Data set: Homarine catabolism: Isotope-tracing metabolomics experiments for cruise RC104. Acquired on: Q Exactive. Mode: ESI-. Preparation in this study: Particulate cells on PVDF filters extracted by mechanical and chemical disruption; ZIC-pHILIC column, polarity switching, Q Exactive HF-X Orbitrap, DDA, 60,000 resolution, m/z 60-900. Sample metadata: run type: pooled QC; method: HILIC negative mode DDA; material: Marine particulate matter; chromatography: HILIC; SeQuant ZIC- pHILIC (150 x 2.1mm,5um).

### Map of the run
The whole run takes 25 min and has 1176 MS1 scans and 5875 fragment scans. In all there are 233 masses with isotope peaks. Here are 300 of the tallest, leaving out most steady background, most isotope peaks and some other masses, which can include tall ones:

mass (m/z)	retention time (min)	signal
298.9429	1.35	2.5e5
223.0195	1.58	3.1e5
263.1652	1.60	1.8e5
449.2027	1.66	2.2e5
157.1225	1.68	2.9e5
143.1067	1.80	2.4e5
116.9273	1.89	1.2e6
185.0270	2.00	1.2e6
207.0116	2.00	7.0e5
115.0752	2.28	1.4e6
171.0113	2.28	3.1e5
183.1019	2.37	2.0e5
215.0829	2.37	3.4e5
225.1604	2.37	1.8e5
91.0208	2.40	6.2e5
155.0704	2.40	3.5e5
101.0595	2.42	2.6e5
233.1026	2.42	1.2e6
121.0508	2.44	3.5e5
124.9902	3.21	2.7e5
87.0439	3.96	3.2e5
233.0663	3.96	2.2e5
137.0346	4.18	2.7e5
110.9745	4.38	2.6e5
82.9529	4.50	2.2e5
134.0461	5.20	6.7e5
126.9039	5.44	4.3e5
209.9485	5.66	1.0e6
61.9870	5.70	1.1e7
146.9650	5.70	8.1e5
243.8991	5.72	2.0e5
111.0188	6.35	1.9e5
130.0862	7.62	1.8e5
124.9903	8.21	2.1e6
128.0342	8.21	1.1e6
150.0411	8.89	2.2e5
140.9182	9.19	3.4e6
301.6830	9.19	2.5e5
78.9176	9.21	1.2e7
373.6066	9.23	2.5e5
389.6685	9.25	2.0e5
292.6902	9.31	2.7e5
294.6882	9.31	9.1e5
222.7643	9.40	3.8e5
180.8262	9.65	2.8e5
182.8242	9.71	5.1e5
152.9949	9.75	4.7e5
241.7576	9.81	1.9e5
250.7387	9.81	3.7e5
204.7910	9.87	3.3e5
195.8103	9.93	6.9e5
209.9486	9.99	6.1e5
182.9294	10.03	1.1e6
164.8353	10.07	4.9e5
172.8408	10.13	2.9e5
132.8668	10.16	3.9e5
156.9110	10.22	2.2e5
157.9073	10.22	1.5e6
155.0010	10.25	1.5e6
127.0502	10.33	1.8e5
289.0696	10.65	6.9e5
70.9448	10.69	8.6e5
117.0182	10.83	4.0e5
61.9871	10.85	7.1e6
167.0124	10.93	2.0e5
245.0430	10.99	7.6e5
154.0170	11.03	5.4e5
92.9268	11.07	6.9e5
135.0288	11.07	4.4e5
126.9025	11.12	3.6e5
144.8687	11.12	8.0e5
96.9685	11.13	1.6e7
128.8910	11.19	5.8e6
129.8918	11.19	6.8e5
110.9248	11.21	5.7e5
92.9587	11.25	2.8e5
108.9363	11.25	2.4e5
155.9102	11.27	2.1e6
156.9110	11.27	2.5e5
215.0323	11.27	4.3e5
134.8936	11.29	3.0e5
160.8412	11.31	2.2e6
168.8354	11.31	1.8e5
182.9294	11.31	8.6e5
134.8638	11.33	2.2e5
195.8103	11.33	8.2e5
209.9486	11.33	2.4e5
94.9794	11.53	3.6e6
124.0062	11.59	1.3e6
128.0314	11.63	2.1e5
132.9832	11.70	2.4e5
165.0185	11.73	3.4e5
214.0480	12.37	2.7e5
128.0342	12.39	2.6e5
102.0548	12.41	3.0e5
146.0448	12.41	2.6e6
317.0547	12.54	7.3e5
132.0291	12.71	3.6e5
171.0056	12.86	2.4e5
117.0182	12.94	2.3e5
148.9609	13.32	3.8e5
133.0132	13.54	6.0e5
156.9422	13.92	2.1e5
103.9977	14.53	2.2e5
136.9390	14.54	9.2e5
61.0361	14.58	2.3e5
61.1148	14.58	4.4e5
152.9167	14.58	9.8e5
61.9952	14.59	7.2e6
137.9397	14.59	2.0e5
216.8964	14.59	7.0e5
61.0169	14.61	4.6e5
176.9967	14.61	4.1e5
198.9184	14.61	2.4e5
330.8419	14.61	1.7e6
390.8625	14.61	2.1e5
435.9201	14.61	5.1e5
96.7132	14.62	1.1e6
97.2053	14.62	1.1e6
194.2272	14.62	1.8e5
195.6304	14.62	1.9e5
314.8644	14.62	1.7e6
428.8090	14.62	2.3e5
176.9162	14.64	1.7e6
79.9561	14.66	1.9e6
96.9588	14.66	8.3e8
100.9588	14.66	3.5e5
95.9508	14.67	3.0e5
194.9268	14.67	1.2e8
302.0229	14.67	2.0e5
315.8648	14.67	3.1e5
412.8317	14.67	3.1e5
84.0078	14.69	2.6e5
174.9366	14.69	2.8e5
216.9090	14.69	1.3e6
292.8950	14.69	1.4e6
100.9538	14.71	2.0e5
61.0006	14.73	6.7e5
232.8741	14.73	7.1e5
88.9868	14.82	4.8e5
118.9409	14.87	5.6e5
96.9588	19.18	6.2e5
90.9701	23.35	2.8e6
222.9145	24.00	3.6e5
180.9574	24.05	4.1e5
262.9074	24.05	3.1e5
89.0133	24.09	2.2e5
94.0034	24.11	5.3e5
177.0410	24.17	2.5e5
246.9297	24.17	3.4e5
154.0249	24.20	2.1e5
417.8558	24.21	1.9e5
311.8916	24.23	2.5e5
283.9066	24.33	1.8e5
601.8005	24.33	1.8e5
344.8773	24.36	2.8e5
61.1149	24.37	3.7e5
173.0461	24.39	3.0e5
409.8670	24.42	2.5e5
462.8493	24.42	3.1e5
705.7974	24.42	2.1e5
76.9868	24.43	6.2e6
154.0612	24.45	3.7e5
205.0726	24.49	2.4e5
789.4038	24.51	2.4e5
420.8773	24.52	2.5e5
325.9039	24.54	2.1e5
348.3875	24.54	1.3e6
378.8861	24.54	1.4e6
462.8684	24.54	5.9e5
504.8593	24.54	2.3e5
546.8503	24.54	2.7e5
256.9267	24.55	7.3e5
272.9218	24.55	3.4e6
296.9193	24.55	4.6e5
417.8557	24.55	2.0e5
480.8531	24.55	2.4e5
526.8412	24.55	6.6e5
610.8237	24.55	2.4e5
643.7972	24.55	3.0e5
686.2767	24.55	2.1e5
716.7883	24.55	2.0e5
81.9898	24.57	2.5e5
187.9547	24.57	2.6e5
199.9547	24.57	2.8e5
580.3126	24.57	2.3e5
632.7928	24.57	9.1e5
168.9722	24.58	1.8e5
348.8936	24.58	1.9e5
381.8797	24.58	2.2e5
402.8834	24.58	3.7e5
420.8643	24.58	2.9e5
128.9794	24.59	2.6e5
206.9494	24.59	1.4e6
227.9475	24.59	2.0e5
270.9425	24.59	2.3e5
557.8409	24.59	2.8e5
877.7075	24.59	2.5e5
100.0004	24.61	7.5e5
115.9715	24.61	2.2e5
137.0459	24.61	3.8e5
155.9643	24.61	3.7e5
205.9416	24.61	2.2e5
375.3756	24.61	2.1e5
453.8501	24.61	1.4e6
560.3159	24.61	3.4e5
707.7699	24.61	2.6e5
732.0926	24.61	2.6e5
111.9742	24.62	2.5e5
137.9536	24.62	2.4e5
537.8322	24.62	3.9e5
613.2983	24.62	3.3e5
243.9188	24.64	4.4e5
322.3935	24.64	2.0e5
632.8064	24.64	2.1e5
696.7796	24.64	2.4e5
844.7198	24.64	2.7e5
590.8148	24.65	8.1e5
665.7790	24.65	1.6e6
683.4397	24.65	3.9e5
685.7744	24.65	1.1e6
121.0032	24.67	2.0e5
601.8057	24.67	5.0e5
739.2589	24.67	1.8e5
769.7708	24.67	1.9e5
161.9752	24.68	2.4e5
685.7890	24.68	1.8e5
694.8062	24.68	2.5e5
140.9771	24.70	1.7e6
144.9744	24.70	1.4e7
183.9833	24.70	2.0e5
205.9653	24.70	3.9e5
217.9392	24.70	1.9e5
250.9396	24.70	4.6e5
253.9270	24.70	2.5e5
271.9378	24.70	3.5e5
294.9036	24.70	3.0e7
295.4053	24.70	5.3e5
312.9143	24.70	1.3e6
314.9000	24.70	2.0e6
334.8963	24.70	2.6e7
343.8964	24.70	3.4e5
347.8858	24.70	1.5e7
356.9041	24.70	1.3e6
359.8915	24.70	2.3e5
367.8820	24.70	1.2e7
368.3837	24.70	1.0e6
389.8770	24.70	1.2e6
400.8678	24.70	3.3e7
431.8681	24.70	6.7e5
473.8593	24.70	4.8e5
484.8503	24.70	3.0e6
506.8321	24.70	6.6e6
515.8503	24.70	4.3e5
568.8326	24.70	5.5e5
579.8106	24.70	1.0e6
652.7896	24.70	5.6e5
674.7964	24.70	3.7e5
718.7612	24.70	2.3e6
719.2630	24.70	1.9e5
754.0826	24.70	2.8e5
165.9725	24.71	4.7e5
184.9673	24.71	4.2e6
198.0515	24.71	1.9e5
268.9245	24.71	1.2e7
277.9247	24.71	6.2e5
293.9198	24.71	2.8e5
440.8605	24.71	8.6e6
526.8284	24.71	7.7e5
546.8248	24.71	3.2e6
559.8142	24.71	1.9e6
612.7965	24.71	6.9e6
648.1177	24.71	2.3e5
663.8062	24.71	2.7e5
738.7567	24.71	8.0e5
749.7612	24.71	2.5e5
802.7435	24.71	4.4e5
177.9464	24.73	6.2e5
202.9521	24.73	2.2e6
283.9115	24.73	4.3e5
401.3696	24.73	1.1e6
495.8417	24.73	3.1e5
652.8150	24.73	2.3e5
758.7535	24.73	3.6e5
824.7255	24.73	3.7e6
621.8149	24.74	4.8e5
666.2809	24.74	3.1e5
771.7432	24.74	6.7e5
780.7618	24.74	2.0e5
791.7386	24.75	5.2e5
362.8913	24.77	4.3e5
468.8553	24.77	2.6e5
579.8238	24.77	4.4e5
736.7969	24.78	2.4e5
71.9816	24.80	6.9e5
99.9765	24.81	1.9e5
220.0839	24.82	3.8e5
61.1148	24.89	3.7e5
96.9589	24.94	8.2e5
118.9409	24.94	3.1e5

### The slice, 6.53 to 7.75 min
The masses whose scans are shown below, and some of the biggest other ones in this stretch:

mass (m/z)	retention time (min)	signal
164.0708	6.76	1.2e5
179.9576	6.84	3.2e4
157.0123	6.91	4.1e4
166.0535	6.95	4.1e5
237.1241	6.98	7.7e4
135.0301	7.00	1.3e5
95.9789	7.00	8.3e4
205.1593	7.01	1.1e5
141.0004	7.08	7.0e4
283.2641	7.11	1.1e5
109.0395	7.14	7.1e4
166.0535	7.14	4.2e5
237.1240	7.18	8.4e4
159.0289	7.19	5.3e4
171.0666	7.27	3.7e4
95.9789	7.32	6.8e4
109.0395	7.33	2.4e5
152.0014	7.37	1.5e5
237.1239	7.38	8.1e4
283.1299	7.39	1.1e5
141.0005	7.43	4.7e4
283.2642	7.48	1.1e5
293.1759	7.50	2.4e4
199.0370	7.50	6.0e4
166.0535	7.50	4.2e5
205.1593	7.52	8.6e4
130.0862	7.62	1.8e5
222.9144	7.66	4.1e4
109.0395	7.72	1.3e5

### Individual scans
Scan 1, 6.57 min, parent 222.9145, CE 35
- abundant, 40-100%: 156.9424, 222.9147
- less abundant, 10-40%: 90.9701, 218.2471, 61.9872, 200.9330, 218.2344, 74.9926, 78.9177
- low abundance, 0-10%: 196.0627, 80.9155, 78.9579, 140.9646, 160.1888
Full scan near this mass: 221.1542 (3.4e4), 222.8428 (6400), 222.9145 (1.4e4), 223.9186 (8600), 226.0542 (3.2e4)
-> Likely inorganic or metal-containing ion. (p = 0.80)

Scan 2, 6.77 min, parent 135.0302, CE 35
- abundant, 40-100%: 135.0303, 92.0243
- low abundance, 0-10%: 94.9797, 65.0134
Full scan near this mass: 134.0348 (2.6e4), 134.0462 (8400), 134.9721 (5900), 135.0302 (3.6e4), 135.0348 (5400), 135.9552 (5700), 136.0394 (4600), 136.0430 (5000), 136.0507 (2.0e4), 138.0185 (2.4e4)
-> Tentative composition C4H7O5-. Another ion of the same compound would help confirm this.

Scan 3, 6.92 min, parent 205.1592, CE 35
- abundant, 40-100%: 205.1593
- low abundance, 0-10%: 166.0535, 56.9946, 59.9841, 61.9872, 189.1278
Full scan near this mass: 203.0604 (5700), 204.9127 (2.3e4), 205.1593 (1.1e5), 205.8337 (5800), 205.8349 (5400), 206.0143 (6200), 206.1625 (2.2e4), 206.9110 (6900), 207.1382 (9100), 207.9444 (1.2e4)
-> Tentative composition C14H21O-. A better scan would help confirm this.

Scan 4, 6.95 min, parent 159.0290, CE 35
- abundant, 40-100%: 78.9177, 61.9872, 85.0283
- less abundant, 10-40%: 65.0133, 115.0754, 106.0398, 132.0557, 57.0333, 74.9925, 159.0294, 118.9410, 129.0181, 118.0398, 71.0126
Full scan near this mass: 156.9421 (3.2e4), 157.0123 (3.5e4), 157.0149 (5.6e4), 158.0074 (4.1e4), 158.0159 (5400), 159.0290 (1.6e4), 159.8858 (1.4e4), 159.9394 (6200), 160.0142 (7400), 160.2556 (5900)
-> Tentative composition C6H7O5-. Some main peaks are unassigned, so the spectrum may be mixed.

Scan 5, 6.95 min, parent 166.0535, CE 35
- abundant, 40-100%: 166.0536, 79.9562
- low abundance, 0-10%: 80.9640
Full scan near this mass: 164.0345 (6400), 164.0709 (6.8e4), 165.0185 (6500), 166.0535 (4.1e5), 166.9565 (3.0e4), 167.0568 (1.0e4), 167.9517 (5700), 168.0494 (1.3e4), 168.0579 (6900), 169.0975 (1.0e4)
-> Likely inorganic or metal-containing ion. A better scan would help confirm this. (p = 0.78)

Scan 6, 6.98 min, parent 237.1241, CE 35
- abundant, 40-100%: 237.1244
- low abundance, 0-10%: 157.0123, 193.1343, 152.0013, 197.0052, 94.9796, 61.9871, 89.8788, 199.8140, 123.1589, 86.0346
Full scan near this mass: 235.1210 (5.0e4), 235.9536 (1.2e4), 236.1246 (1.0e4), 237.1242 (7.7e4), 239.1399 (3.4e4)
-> Tentative composition C12H17N2O3-. A better scan would help confirm this.

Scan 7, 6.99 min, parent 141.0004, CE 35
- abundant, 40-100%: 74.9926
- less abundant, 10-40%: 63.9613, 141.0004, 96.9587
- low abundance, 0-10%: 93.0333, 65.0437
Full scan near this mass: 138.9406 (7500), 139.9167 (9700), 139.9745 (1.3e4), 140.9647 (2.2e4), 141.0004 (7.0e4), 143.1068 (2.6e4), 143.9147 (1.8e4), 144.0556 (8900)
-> Likely inorganic or metal-containing ion. A better scan would help confirm this. (p = 0.78)

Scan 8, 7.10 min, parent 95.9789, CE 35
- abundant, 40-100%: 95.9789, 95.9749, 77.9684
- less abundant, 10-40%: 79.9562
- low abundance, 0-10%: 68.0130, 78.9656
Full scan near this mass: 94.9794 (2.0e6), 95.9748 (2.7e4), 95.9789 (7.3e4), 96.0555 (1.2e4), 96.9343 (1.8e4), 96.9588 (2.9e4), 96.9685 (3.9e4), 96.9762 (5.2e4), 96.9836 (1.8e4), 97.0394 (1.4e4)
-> Likely inorganic or metal-containing ion. (p = 0.80)

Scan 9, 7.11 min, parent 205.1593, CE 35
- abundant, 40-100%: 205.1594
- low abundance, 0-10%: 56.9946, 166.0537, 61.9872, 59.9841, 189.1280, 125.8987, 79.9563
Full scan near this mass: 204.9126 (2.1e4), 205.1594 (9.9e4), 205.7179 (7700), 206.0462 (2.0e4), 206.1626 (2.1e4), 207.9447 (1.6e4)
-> Tentative composition C14H21O-. A better scan would help confirm this.

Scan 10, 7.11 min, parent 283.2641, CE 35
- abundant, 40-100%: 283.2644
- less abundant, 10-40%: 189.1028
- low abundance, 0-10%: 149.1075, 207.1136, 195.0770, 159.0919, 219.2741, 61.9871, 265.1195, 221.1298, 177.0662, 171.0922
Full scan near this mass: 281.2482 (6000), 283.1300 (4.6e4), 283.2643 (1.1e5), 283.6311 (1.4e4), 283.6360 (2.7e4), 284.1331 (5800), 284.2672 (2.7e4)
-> The ion is C18H35O2-.

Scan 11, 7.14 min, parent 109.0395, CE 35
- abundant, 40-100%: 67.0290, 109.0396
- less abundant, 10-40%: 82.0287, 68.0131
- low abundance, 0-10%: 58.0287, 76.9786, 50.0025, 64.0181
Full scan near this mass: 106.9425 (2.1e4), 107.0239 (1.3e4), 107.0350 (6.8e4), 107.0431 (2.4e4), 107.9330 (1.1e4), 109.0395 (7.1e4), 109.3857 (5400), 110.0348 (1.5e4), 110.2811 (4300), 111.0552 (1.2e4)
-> Mass differences fit HCN to 82.0287, C2H2O to 67.0290.

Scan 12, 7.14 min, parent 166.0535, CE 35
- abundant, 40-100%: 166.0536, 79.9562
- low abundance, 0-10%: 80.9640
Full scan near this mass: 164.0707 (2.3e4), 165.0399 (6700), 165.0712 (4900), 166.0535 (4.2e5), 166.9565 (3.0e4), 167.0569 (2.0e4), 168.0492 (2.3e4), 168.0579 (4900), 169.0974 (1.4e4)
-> Likely inorganic or metal-containing ion. (p = 0.80)

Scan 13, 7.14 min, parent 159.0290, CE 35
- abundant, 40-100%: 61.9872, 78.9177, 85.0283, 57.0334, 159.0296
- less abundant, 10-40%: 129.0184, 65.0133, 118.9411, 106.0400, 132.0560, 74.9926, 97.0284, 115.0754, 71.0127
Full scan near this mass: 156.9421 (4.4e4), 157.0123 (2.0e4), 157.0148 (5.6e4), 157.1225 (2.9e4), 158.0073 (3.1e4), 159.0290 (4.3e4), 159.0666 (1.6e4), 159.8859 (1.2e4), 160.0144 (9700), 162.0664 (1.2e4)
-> Tentative composition C6H7O5-.

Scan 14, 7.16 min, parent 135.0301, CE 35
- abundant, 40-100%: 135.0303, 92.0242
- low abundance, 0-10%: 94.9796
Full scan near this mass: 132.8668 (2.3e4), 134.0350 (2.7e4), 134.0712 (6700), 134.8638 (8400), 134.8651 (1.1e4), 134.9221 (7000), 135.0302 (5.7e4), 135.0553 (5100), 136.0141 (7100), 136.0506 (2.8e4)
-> The ion is C4H7O5-. Another ion of the same compound would help confirm this.

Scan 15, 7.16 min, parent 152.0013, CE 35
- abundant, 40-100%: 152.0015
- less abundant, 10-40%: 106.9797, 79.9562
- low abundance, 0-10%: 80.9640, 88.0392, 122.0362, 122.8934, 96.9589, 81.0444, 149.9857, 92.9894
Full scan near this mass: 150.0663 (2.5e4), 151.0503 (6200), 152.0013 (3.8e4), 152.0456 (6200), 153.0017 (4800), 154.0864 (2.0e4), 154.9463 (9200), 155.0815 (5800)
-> Mass differences fit CH3NO to 106.9797.

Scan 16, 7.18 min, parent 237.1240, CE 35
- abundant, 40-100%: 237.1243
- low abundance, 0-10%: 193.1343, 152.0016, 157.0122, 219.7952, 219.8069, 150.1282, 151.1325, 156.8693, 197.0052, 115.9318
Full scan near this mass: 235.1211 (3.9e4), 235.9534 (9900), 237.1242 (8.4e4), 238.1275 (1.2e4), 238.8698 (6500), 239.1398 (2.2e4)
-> Tentative composition C12H17N2O3-. A better scan would help confirm this.

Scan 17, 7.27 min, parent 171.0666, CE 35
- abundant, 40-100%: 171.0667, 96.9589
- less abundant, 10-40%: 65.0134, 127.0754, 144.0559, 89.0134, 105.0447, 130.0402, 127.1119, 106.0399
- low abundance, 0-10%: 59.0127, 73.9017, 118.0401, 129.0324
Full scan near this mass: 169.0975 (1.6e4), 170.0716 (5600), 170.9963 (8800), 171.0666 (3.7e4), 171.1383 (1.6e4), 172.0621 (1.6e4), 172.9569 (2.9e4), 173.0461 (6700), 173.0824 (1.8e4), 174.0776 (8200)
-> Tentative composition C9H7N4-. The call may need more than this one scan.

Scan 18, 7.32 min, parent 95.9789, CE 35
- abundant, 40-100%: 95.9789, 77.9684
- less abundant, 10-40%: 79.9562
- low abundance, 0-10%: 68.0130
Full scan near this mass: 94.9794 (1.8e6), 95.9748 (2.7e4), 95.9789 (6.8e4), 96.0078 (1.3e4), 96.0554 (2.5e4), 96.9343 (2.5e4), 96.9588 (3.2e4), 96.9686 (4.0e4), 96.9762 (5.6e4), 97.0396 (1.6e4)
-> Likely inorganic or metal-containing ion. (p = 0.80)

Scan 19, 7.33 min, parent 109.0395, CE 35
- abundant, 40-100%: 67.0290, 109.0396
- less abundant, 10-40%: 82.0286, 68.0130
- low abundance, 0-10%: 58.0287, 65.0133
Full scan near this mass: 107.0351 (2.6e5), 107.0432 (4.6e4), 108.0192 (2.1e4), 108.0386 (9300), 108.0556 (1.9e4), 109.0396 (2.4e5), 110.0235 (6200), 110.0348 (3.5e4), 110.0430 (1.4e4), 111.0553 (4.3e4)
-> Mass differences fit HCN to 82.0286, C2H2O to 67.0290.

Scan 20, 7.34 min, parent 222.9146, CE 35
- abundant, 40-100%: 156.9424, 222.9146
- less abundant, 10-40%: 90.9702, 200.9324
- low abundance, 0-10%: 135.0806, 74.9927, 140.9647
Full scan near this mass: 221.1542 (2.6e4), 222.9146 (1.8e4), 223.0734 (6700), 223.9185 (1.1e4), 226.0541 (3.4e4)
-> Likely inorganic or metal-containing ion. (p = 0.80)

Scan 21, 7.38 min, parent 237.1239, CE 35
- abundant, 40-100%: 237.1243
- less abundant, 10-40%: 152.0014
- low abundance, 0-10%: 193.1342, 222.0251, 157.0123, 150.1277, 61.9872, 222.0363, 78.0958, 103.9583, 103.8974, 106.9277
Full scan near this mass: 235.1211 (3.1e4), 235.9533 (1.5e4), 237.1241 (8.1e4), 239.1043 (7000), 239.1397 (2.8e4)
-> Tentative composition C12H17N2O3-. A better scan would help confirm this.

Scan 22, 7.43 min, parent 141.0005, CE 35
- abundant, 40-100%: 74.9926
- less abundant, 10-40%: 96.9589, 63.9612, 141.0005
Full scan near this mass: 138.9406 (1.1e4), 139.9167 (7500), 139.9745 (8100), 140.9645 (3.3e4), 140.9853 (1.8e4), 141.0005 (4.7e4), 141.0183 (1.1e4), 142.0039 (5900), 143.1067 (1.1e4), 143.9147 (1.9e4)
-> Likely inorganic or metal-containing ion. A better scan would help confirm this. (p = 0.78) The spectrum may be mixed.

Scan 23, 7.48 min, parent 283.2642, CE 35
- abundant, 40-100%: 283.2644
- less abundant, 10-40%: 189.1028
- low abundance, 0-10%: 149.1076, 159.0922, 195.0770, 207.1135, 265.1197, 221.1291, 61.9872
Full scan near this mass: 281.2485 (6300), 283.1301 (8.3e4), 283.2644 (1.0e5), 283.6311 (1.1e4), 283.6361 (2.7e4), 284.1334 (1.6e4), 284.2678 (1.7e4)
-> The ion is C18H35O2-. The spectrum may be mixed.

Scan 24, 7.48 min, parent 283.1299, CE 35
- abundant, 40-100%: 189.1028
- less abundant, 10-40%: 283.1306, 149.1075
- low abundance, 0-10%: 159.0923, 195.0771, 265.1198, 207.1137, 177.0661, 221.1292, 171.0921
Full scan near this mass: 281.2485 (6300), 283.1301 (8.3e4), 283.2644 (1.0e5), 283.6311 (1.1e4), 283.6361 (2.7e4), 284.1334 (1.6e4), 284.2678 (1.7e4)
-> Tentative composition C13H19N2O5-. Another ion of the same compound would help confirm this. (p = 0.84) The spectrum may be mixed.
Peak assignments: 159.0923 = C10H11N2-; 189.1028 = C11H13N2O-; 195.0771 = C9H11N2O3-; 207.1137 = C11H15N2O2-; 221.1292 = C12H17N2O2-; 265.1198 = C13H17N2O4-; 283.1306 = C13H19N2O5- precursor

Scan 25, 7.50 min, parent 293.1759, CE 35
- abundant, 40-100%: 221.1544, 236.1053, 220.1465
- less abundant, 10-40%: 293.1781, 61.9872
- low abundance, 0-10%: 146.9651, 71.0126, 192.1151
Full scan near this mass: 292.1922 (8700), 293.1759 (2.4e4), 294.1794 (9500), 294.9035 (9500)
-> The ion is C17H25O4-. A better scan would help confirm this. (p = 0.98).
Peak assignments: 220.1465 = C14H20O2-•; 221.1544 = C14H21O2-; 236.1053 = C13H16O4-•; 293.1781 = C17H25O4- precursor

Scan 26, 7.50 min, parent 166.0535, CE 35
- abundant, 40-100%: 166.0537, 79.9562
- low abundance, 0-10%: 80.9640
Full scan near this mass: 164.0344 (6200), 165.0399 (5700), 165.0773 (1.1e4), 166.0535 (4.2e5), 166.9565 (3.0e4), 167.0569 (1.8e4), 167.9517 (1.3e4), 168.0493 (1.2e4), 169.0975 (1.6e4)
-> Likely inorganic or metal-containing ion. A better scan would help confirm this. (p = 0.78)

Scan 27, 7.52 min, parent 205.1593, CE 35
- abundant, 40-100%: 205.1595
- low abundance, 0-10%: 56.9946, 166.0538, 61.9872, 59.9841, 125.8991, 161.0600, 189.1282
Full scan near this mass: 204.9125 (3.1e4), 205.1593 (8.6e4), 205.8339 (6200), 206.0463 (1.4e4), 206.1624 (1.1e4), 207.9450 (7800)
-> Tentative composition C14H21O-. A better scan would help confirm this.

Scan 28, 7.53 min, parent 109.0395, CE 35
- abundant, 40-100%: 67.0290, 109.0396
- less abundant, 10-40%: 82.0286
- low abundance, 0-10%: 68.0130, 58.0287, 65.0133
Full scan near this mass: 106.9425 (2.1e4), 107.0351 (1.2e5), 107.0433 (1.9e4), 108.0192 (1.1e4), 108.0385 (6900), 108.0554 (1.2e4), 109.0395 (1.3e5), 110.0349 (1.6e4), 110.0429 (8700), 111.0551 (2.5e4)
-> Mass differences fit HCN to 82.0286, C2H2O to 67.0290.

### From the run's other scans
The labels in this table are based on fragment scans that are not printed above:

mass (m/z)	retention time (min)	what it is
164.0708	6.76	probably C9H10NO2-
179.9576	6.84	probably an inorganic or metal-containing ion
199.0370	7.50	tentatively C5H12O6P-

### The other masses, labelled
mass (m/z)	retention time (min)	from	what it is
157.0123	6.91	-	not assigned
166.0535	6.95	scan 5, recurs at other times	probably an inorganic or metal-containing ion (perhaps background, or a peak's tail)
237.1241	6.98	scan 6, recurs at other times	tentatively C12H17N2O3- (perhaps background, or a peak's tail)
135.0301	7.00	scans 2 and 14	tentatively C4H7O5-
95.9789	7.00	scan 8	probably an inorganic or metal-containing ion
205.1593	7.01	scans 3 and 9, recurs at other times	tentatively C14H21O- (perhaps background, or a peak's tail)
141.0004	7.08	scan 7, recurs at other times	probably an inorganic or metal-containing ion (perhaps background, or a peak's tail)
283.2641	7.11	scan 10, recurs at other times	probably C18H35O2- (perhaps background, or a peak's tail)
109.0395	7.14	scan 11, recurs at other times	not assigned (perhaps background, or a peak's tail)
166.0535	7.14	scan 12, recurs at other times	probably an inorganic or metal-containing ion (perhaps background, or a peak's tail)
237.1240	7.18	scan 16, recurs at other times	tentatively C12H17N2O3- (perhaps background, or a peak's tail)
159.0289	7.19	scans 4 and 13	tentatively C6H7O5- (the spectrum may be mixed)
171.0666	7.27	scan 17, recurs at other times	tentatively C9H7N4- (perhaps background, or a peak's tail)
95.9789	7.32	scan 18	probably an inorganic or metal-containing ion
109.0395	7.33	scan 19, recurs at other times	not assigned (perhaps background, or a peak's tail)
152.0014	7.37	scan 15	not assigned
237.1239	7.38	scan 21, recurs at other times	tentatively C12H17N2O3- (perhaps background, or a peak's tail)
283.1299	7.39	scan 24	tentatively C13H19N2O5- (the spectrum may be mixed)
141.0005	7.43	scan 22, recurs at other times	probably an inorganic or metal-containing ion (perhaps background, or a peak's tail)
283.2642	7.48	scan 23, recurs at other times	probably C18H35O2- (the spectrum may be mixed) (perhaps background, or a peak's tail)
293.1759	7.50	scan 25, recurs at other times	probably C17H25O4- (perhaps background, or a peak's tail)
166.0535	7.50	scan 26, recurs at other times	probably an inorganic or metal-containing ion (perhaps background, or a peak's tail)
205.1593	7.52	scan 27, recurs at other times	tentatively C14H21O- (perhaps background, or a peak's tail)
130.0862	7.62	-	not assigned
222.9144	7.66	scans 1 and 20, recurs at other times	probably an inorganic or metal-containing ion (perhaps background, or a peak's tail)
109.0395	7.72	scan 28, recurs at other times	not assigned (perhaps background, or a peak's tail)